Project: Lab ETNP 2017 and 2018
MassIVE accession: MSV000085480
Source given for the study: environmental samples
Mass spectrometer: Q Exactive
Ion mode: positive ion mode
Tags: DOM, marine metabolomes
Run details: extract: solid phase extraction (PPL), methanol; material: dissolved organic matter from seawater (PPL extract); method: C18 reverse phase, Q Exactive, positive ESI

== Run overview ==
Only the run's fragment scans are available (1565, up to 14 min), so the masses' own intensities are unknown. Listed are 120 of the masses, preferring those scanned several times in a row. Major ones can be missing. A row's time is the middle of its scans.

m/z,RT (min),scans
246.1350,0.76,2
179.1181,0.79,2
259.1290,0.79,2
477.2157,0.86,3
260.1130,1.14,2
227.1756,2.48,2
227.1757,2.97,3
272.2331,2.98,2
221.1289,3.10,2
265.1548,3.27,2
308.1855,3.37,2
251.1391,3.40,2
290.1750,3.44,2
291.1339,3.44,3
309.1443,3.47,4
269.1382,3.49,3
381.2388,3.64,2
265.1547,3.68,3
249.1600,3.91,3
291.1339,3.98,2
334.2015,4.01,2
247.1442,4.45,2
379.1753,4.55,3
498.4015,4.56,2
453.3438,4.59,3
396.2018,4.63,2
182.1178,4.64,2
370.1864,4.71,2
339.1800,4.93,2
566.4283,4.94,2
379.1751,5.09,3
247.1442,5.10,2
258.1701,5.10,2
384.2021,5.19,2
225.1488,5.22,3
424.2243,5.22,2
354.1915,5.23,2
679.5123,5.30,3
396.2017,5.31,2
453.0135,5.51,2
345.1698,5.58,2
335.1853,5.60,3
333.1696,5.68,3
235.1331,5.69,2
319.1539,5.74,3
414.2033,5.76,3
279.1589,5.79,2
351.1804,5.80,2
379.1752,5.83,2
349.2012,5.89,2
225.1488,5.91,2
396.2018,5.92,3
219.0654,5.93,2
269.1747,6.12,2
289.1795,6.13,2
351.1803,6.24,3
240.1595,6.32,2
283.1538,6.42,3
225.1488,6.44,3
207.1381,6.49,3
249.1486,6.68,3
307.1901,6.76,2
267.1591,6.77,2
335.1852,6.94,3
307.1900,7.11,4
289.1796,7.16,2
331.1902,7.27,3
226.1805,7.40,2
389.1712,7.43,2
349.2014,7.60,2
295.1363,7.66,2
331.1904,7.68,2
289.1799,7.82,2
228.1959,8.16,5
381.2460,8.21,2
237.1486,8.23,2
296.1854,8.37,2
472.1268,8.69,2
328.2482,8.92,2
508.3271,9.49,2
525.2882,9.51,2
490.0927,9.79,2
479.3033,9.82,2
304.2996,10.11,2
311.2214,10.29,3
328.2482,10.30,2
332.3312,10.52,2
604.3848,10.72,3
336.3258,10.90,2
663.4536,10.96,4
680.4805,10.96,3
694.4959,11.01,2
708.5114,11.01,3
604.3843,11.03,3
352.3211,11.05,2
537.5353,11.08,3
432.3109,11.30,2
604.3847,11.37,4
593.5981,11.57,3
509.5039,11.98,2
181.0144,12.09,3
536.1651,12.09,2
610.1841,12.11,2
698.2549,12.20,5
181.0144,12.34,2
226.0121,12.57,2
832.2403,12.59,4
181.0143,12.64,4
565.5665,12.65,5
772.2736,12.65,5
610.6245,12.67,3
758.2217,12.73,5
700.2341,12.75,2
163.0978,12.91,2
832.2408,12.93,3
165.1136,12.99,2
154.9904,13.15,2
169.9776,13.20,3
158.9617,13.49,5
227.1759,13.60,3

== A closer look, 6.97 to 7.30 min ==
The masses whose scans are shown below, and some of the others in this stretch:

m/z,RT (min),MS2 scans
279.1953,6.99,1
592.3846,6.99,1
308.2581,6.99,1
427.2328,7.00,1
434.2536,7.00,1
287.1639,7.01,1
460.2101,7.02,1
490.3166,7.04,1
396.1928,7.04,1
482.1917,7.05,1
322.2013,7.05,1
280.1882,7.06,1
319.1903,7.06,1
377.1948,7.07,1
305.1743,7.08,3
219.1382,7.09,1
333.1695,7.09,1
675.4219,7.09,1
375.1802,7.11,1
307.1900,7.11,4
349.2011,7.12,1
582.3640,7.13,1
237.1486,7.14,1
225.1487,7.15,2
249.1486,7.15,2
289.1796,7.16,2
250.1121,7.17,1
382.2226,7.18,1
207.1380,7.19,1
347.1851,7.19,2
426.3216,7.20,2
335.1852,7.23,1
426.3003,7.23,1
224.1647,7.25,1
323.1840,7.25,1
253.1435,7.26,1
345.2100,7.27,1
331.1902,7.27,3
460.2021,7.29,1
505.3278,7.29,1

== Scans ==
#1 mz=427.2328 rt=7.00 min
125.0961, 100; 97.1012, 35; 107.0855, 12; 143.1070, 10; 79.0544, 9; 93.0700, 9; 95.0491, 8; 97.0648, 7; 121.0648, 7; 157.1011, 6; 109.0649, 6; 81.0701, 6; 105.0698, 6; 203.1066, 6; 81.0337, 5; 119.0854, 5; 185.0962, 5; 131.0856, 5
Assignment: C22H35O8+; most likely C22H34O8 as [M+H]+. No structure assigned.
Peaks:
79.0544 = C6H7+
81.0337 = C5H5O+
81.0701 = C6H9+
93.0700 = C7H9+
95.0491 = C6H7O+
97.0648 = C6H9O+
97.1012 = C7H13+
105.0698 = C8H9+
107.0855 = C8H11+
109.0649 = C7H9O+
119.0854 = C9H11+
121.0648 = C8H9O+
125.0961 = C8H13O+
131.0856 = C10H11+
143.1070 = C8H15O2+
157.1011 = C12H13+
185.0962 = C13H13O+
203.1066 = C13H15O2+

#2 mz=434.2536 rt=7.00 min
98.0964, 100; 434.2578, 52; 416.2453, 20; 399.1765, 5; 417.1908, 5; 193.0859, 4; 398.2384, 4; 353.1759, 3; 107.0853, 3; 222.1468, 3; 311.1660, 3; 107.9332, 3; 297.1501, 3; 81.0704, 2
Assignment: Fragments with one fitting formula: 98.0964 C6H12N+. Tentative formulas, best first: C24H36NO6+, score 0.94. Top candidate: [M+H]+ of C24H35NO6.

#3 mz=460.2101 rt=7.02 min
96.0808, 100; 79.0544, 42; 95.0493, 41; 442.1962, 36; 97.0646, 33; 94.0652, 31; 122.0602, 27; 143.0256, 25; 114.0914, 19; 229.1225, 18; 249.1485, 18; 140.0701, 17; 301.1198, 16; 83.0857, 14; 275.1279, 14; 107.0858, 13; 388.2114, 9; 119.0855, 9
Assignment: Tentative formulas, best first: C21H35NO8P+, score 0.86. Assuming C21H35NO8P+: assigned product ions: 301.1198 C14H22O5P+, 275.1279 C16H19O4+, 249.1485 C15H21O3+, 229.1225 C15H17O2+, 140.0701 C7H10NO2+, 122.0602 C7H8NO+, 119.0855 C9H11+, 114.0914 C6H12NO+, 107.0858 C8H11+, 97.0646 C6H9O+, 96.0808 C6H10N+, 95.0493 C6H7O+, 94.0652 C6H8N+, 83.0857 C6H11+, 79.0544 C6H7+.

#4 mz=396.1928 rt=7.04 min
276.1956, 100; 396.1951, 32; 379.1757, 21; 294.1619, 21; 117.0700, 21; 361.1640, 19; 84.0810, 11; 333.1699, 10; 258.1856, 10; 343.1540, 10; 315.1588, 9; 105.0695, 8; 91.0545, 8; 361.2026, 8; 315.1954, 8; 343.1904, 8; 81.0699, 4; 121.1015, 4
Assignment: Fragments with one fitting formula: 117.0700 C9H9+, 105.0695 C8H9+, 91.0545 C7H7+, 84.0810 C5H10N+.

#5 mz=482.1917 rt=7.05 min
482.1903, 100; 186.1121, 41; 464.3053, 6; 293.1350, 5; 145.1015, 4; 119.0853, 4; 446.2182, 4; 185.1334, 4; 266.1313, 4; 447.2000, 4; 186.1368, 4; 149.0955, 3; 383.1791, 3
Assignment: Fragments with one fitting formula: 145.1015 C11H13+, 119.0853 C9H11+.

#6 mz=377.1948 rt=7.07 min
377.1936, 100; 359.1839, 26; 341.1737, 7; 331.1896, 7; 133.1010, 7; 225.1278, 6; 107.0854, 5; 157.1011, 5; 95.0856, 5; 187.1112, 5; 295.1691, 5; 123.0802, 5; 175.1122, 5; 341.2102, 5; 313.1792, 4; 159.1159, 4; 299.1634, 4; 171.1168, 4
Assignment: Mass differences fit H2O to 359.1839, 2 H2O to 341.1737, CH2O2 to 331.1896, CH2O2 + H2O to 313.1792. Fragments with one fitting formula: 171.1168 C13H15+, 157.1011 C12H13+, 133.1010 C10H13+, 123.0802 C8H11O+, 107.0854 C8H11+, 95.0856 C7H11+.

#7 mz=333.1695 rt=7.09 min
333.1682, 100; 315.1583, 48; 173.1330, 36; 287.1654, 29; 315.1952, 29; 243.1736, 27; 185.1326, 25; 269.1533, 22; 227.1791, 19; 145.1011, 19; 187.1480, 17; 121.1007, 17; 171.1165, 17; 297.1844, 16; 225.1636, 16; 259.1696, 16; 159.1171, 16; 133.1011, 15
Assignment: The ion is C19H25O5+.
Peaks:
121.1007 = C9H13+
133.1011 = C10H13+
145.1011 = C11H13+
159.1171 = C12H15+
171.1165 = C13H15+
173.1330 = C13H17+
185.1326 = C14H17+
187.1480 = C14H19+
225.1636 = C17H21+
227.1791 = C17H23+
243.1736 = C17H23O+ (C2H2O4 lost)
259.1696 = C17H23O2+ (C2H2O3 lost)
269.1533 = C18H21O2+ (CH2O2 + H2O lost)
315.1583 = C19H23O4+ (H2O lost)
333.1682 = C19H25O5+ (precursor)

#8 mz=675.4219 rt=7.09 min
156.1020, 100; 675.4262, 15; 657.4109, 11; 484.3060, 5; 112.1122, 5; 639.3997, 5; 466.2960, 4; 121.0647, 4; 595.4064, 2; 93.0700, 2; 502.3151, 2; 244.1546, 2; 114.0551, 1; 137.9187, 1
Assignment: Mass differences fit H2O to 657.4109. Tentative formulas, best first: C37H59N2O9+, score 0.78. Top candidate: [M+H]+ of C37H58N2O9. Assuming C37H59N2O9+: fragments: 657.4109 C37H57N2O8+, 639.3997 C37H55N2O7+, 484.3060 C29H42NO5+, 466.2960 C29H40NO4+, 156.1020 C8H14NO2+, 121.0647 C8H9O+, 112.1122 C7H14N+.

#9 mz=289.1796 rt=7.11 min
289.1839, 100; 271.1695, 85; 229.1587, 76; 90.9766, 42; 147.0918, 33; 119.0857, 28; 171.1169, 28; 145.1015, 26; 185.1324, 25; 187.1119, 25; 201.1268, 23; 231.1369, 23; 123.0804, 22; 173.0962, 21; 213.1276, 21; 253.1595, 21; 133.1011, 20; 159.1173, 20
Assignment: Mass differences fit H2O to 271.1695, C2H4O2 to 229.1587. Fragments with one fitting formula: 171.1169 C13H15+, 145.1015 C11H13+, 133.1011 C10H13+, 123.0804 C8H11O+, 119.0857 C9H11+.

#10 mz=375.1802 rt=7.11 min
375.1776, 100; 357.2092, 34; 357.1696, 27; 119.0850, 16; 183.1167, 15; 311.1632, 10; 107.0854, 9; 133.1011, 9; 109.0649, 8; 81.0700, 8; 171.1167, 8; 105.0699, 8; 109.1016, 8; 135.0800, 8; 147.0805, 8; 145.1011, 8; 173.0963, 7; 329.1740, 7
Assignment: Mass differences fit H2O to 357.1696, CH2O2 to 329.1740, CH2O2 + H2O to 311.1632. Fragments with one fitting formula: 171.1167 C13H15+, 145.1011 C11H13+, 135.0800 C9H11O+, 133.1011 C10H13+, 109.1016 C8H13+, 109.0649 C7H9O+, 107.0854 C8H11+, 105.0699 C8H9+, 81.0700 C6H9+.

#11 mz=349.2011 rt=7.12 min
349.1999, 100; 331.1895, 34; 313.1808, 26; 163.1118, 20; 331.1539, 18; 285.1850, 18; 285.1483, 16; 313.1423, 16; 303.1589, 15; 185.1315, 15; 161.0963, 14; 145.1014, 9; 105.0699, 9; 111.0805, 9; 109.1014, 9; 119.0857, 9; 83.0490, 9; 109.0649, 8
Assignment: The ion is C20H29O5+.
Peaks:
83.0490 = C5H7O+
105.0699 = C8H9+
109.0649 = C7H9O+
109.1014 = C8H13+
111.0805 = C7H11O+
119.0857 = C9H11+
145.1014 = C11H13+
161.0963 = C11H13O+
163.1118 = C11H15O+
185.1315 = C14H17+
285.1483 = C18H21O3+
285.1850 = C19H25O2+ (CH2O2 + H2O lost)
303.1589 = C18H23O4+ (C2H6O lost)
313.1808 = C20H25O3+ (2 H2O lost)
331.1895 = C20H27O4+ (H2O lost)
349.1999 = C20H29O5+ (precursor)

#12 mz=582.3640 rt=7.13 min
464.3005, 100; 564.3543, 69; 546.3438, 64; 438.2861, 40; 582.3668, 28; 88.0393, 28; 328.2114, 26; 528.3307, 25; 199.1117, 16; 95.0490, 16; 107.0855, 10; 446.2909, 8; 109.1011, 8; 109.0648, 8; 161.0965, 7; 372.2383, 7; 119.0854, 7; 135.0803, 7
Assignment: The ion is C31H52NO9+.
Peaks:
88.0393 = C3H6NO2+
95.0490 = C6H7O+
107.0855 = C8H11+
109.0648 = C7H9O+
109.1011 = C8H13+
119.0854 = C9H11+
135.0803 = C9H11O+
161.0965 = C11H13O+
199.1117 = C14H15O+
328.2114 = C17H30NO5+
372.2383 = C19H34NO6+
438.2861 = C24H40NO6+
446.2909 = C26H40NO5+
464.3005 = C26H42NO6+
528.3307 = C31H46NO6+ (3 H2O lost)
546.3438 = C31H48NO7+ (2 H2O lost)
564.3543 = C31H50NO8+ (H2O lost)
582.3668 = C31H52NO9+ (precursor)

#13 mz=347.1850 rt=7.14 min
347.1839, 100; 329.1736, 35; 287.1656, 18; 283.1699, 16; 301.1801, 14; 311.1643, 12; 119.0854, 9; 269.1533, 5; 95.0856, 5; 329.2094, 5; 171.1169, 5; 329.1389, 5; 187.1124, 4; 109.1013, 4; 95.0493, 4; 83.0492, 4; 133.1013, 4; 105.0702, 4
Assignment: The ion is C20H27O5+.
Peaks:
83.0492 = C5H7O+
95.0493 = C6H7O+
95.0856 = C7H11+
105.0702 = C8H9+
109.1013 = C8H13+
119.0854 = C9H11+
133.1013 = C10H13+
171.1169 = C13H15+
187.1124 = C13H15O+
269.1533 = C18H21O2+ (C2H6O3 lost)
283.1699 = C19H23O2+ (CH2O2 + H2O lost)
301.1801 = C19H25O3+ (CH2O2 lost)
311.1643 = C20H23O3+ (2 H2O lost)
347.1839 = C20H27O5+ (precursor)

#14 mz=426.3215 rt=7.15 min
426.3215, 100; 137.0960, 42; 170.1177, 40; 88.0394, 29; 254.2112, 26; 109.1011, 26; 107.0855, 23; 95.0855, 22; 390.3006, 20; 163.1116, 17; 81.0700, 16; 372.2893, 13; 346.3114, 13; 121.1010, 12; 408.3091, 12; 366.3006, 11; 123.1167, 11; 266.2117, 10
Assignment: The ion is C24H44NO5+.
Peaks:
81.0700 = C6H9+
88.0394 = C3H6NO2+
95.0855 = C7H11+
107.0855 = C8H11+
109.1011 = C8H13+
121.1010 = C9H13+
123.1167 = C9H15+
137.0960 = C9H13O+
163.1116 = C11H15O+
170.1177 = C9H16NO2+
254.2112 = C15H28NO2+
266.2117 = C16H28NO2+
346.3114 = C23H40NO+ (CH4O4 lost)
366.3006 = C22H40NO3+ (C2H4O2 lost)
372.2893 = C24H38NO2+ (3 H2O lost)
390.3006 = C24H40NO3+ (2 H2O lost)
426.3215 = C24H44NO5+ (precursor)

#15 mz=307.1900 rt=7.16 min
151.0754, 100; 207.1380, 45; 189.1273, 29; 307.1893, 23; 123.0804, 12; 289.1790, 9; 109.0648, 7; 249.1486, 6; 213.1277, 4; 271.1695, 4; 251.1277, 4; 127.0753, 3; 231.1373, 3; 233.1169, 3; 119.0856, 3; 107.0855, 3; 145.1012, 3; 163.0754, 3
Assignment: The ion is C18H27O4+.
Peaks:
109.0648 = C7H9O+
123.0804 = C8H11O+
151.0754 = C9H11O2+
189.1273 = C13H17O+
207.1380 = C13H19O2+
213.1277 = C15H17O+
249.1486 = C15H21O3+ (C3H6O lost)
289.1790 = C18H25O3+ (H2O lost)
307.1893 = C18H27O4+ (precursor)

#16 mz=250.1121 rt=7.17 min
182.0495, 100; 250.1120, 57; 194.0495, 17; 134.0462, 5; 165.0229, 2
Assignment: Tentatively N-(3-methylbut-2-enyl)-2-methylsulfanyl-7H-purin-6-amine, CSc1nc(NCC=C(C)C)c2[nH]cnc2n1 (C11H15N5S, [M+H]+).
Peaks:
134.0462 = C5H4N5+
182.0495 = C6H8N5S+ (C5H8 lost)
194.0495 = C7H8N5S+ (C4H8 lost)
250.1120 = C11H16N5S+ (precursor)
Candidates for C11H15N5S [M+H]+, with the chance of each:
0.61 N-(3-methylbut-2-enyl)-2-methylsulfanyl-7H-purin-6-amine, CSc1nc(NCC=C(C)C)c2[nH]cnc2n1
0.39 none of these

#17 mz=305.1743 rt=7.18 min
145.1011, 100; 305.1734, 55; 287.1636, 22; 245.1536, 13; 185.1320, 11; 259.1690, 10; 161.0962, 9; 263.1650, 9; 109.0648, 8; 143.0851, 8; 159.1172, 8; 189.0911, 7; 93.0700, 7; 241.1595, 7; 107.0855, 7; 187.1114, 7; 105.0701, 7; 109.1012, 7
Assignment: The ion is C18H25O4+.
Peaks:
93.0700 = C7H9+
105.0701 = C8H9+
107.0855 = C8H11+
109.0648 = C7H9O+
109.1012 = C8H13+
143.0851 = C11H11+
145.1011 = C11H13+
159.1172 = C12H15+
161.0962 = C11H13O+
185.1320 = C14H17+
187.1114 = C13H15O+
189.0911 = C12H13O2+
241.1595 = C17H21O+ (CH2O2 + H2O lost)
245.1536 = C16H21O2+ (C2H4O2 lost)
259.1690 = C17H23O2+ (CH2O2 lost)
263.1650 = C16H23O3+ (C2H2O lost)
287.1636 = C18H23O3+ (H2O lost)
305.1734 = C18H25O4+ (precursor)

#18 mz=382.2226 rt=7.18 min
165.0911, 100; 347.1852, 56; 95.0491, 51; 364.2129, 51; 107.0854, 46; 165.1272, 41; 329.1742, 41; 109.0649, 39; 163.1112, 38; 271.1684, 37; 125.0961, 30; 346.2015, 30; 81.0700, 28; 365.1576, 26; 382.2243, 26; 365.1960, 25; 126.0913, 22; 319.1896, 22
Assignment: The ion is C20H32NO6+.
Peaks:
81.0700 = C6H9+
95.0491 = C6H7O+
107.0854 = C8H11+
109.0649 = C7H9O+
125.0961 = C8H13O+
126.0913 = C7H12NO+
163.1112 = C11H15O+
165.0911 = C10H13O2+
165.1272 = C11H17O+
271.1684 = C18H23O2+
319.1896 = C19H27O4+ (CH5NO2 lost)
329.1742 = C20H25O4+ (2 H2O + NH3 lost)
346.2015 = C20H28NO4+ (2 H2O lost)
347.1852 = C20H27O5+ (H2O + NH3 lost)
364.2129 = C20H30NO5+ (H2O lost)
365.1960 = C20H29O6+ (NH3 lost)
382.2243 = C20H32NO6+ (precursor)

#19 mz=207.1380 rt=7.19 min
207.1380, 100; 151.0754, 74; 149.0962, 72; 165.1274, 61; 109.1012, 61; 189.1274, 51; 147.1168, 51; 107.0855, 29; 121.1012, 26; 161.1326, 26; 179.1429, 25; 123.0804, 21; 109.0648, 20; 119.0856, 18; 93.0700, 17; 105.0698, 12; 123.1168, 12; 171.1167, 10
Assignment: The ion is C13H19O2+.
Peaks:
93.0700 = C7H9+
105.0698 = C8H9+
107.0855 = C8H11+
109.0648 = C7H9O+ (C6H10O lost)
109.1012 = C8H13+ (C5H6O2 lost)
119.0856 = C9H11+ (C4H8O2 lost)
121.1012 = C9H13+ (C4H6O2 lost)
123.0804 = C8H11O+ (C5H8O lost)
123.1168 = C9H15+ (C4H4O2 lost)
147.1168 = C11H15+ (C2H4O2 lost)
149.0962 = C10H13O+ (C3H6O lost)
151.0754 = C9H11O2+ (C4H8 lost)
161.1326 = C12H17+ (CH2O2 lost)
165.1274 = C11H17O+ (C2H2O lost)
171.1167 = C13H15+ (2 H2O lost)
179.1429 = C12H19O+ (CO lost)
189.1274 = C13H17O+ (H2O lost)
207.1380 = C13H19O2+ (precursor)

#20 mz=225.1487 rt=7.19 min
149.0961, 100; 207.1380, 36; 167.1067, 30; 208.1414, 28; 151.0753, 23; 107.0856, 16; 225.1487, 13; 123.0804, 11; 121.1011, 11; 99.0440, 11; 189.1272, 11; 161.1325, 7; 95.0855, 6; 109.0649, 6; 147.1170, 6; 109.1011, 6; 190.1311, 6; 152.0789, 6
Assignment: C13H21O3+; most likely C13H20O3 as [M+H]+. No structure assigned.
Peaks:
95.0855 = C7H11+
99.0440 = C5H7O2+
107.0856 = C8H11+
109.0649 = C7H9O+
109.1011 = C8H13+
121.1011 = C9H13+
123.0804 = C8H11O+
147.1170 = C11H15+ (C2H6O3 lost)
149.0961 = C10H13O+ (C3H8O2 lost)
151.0753 = C9H11O2+ (C4H10O lost)
161.1325 = C12H17+ (CH2O2 + H2O lost)
167.1067 = C10H15O2+ (C3H6O lost)
189.1272 = C13H17O+ (2 H2O lost)
207.1380 = C13H19O2+ (H2O lost)
225.1487 = C13H21O3+ (precursor)

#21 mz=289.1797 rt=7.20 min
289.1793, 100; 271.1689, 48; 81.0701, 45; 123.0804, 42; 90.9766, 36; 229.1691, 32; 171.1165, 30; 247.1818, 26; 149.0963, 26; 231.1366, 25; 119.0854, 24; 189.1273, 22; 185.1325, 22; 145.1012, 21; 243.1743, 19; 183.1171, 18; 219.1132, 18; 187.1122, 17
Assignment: The ion is C18H25O3+.
Peaks:
81.0701 = C6H9+
119.0854 = C9H11+
123.0804 = C8H11O+
145.1012 = C11H13+
149.0963 = C10H13O+
171.1165 = C13H15+
183.1171 = C14H15+
185.1325 = C14H17+
187.1122 = C13H15O+
189.1273 = C13H17O+
243.1743 = C17H23O+ (CH2O2 lost)
271.1689 = C18H23O2+ (H2O lost)
289.1793 = C18H25O3+ (precursor)

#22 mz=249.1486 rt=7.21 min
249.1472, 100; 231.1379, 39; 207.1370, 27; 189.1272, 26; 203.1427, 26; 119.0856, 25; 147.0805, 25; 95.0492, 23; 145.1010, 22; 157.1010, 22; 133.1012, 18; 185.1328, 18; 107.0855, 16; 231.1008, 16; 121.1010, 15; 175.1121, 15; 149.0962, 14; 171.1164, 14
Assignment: The ion is C15H21O3+.
Peaks:
95.0492 = C6H7O+
107.0855 = C8H11+
119.0856 = C9H11+
121.1010 = C9H13+
133.1012 = C10H13+
145.1010 = C11H13+
147.0805 = C10H11O+
149.0962 = C10H13O+
157.1010 = C12H13+ (C3H8O3 lost)
171.1164 = C13H15+ (C2H6O3 lost)
175.1121 = C12H15O+ (C3H6O2 lost)
185.1328 = C14H17+ (CH2O2 + H2O lost)
189.1272 = C13H17O+ (C2H4O2 lost)
203.1427 = C14H19O+ (CH2O2 lost)
207.1370 = C13H19O2+ (C2H2O lost)
231.1379 = C15H19O2+ (H2O lost)
249.1472 = C15H21O3+ (precursor)

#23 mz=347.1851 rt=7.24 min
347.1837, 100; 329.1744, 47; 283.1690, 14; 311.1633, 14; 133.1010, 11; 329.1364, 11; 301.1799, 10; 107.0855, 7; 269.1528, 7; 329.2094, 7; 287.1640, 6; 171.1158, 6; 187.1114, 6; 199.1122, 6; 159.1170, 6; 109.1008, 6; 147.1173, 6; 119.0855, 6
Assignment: The ion is C20H27O5+.
Peaks:
107.0855 = C8H11+
109.1008 = C8H13+
119.0855 = C9H11+
133.1010 = C10H13+
147.1173 = C11H15+
159.1170 = C12H15+
187.1114 = C13H15O+
199.1122 = C14H15O+
269.1528 = C18H21O2+ (C2H6O3 lost)
283.1690 = C19H23O2+ (CH2O2 + H2O lost)
287.1640 = C18H23O3+ (C2H4O2 lost)
301.1799 = C19H25O3+ (CH2O2 lost)
311.1633 = C20H23O3+ (2 H2O lost)
329.1744 = C20H25O4+ (H2O lost)
347.1837 = C20H27O5+ (precursor)

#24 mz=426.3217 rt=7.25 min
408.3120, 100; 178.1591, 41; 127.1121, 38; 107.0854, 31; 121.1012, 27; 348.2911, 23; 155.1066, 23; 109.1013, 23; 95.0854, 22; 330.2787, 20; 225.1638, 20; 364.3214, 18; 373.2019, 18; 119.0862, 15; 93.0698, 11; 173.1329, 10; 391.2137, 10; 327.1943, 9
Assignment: The ion is C24H44NO5+.
Peaks:
93.0698 = C7H9+
95.0854 = C7H11+
107.0854 = C8H11+
109.1013 = C8H13+
119.0862 = C9H11+
121.1012 = C9H13+
127.1121 = C8H15O+
155.1066 = C9H15O2+
173.1329 = C13H17+
178.1591 = C12H20N+
225.1638 = C17H21+
330.2787 = C22H36NO+
364.3214 = C23H42NO2+ (CH2O3 lost)
408.3120 = C24H42NO4+ (H2O lost)

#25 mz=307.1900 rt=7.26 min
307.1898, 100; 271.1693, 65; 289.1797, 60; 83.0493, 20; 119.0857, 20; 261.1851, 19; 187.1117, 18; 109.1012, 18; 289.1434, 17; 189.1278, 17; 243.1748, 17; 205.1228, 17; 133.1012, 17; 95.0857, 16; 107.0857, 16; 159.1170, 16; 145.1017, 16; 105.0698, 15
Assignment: The ion is C18H27O4+.
Peaks:
83.0493 = C5H7O+
95.0857 = C7H11+
105.0698 = C8H9+
107.0857 = C8H11+
109.1012 = C8H13+
119.0857 = C9H11+
133.1012 = C10H13+
145.1017 = C11H13+
159.1170 = C12H15+
187.1117 = C13H15O+
189.1278 = C13H17O+
205.1228 = C13H17O2+
243.1748 = C17H23O+ (CH2O2 + H2O lost)
261.1851 = C17H25O2+ (CH2O2 lost)
271.1693 = C18H23O2+ (2 H2O lost)
289.1797 = C18H25O3+ (H2O lost)
307.1898 = C18H27O4+ (precursor)

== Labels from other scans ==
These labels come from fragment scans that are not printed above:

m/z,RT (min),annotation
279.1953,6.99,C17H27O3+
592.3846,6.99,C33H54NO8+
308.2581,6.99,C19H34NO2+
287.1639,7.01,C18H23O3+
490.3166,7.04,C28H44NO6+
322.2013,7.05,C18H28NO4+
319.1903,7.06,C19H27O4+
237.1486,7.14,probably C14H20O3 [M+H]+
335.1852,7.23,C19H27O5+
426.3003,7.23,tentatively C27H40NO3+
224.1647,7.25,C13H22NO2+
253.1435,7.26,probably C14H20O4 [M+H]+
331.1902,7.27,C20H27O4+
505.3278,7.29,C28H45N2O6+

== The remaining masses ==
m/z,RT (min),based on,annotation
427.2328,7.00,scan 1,probably C22H34O8 [M+H]+
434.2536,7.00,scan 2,unassigned
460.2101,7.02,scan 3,unassigned
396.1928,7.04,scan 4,unassigned
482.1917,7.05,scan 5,unassigned
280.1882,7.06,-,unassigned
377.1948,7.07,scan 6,unassigned
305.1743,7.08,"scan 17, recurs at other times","C18H25O4+ (perhaps background, or a peak's tail)"
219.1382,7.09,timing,probably [M+H-H2O]+ of the molecule that gives 237.1486 (C14H20O3)
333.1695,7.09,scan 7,C19H25O5+
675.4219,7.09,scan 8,unassigned
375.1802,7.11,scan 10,unassigned
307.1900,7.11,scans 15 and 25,C18H27O4+
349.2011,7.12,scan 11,C20H29O5+
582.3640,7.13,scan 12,C31H52NO9+
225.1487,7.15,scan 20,probably C13H20O3 [M+H]+
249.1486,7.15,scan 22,C15H21O3+
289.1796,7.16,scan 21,C18H25O3+
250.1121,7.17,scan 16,"tentatively N-(3-methylbut-2-enyl)-2-methylsulfanyl-7H-purin-6-amine, C11H15N5S [M+H]+"
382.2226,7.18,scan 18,C20H32NO6+
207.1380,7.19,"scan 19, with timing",probably [M+H-H2O]+ of the molecule that gives 225.1487 (C13H20O3)
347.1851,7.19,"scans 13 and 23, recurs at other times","C20H27O5+ (perhaps background, or a peak's tail)"
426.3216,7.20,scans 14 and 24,C24H44NO5+
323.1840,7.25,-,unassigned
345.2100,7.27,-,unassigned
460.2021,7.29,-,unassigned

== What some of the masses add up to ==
- At 7.14 min, 2 masses probably come from one molecule, C14H20O3: 237.1486 [M+H]+ and 219.1382 [M+H-H2O]+.
- At 7.15 min, 2 masses probably come from one molecule, C13H20O3: 225.1487 [M+H]+ and 207.1380 [M+H-H2O]+.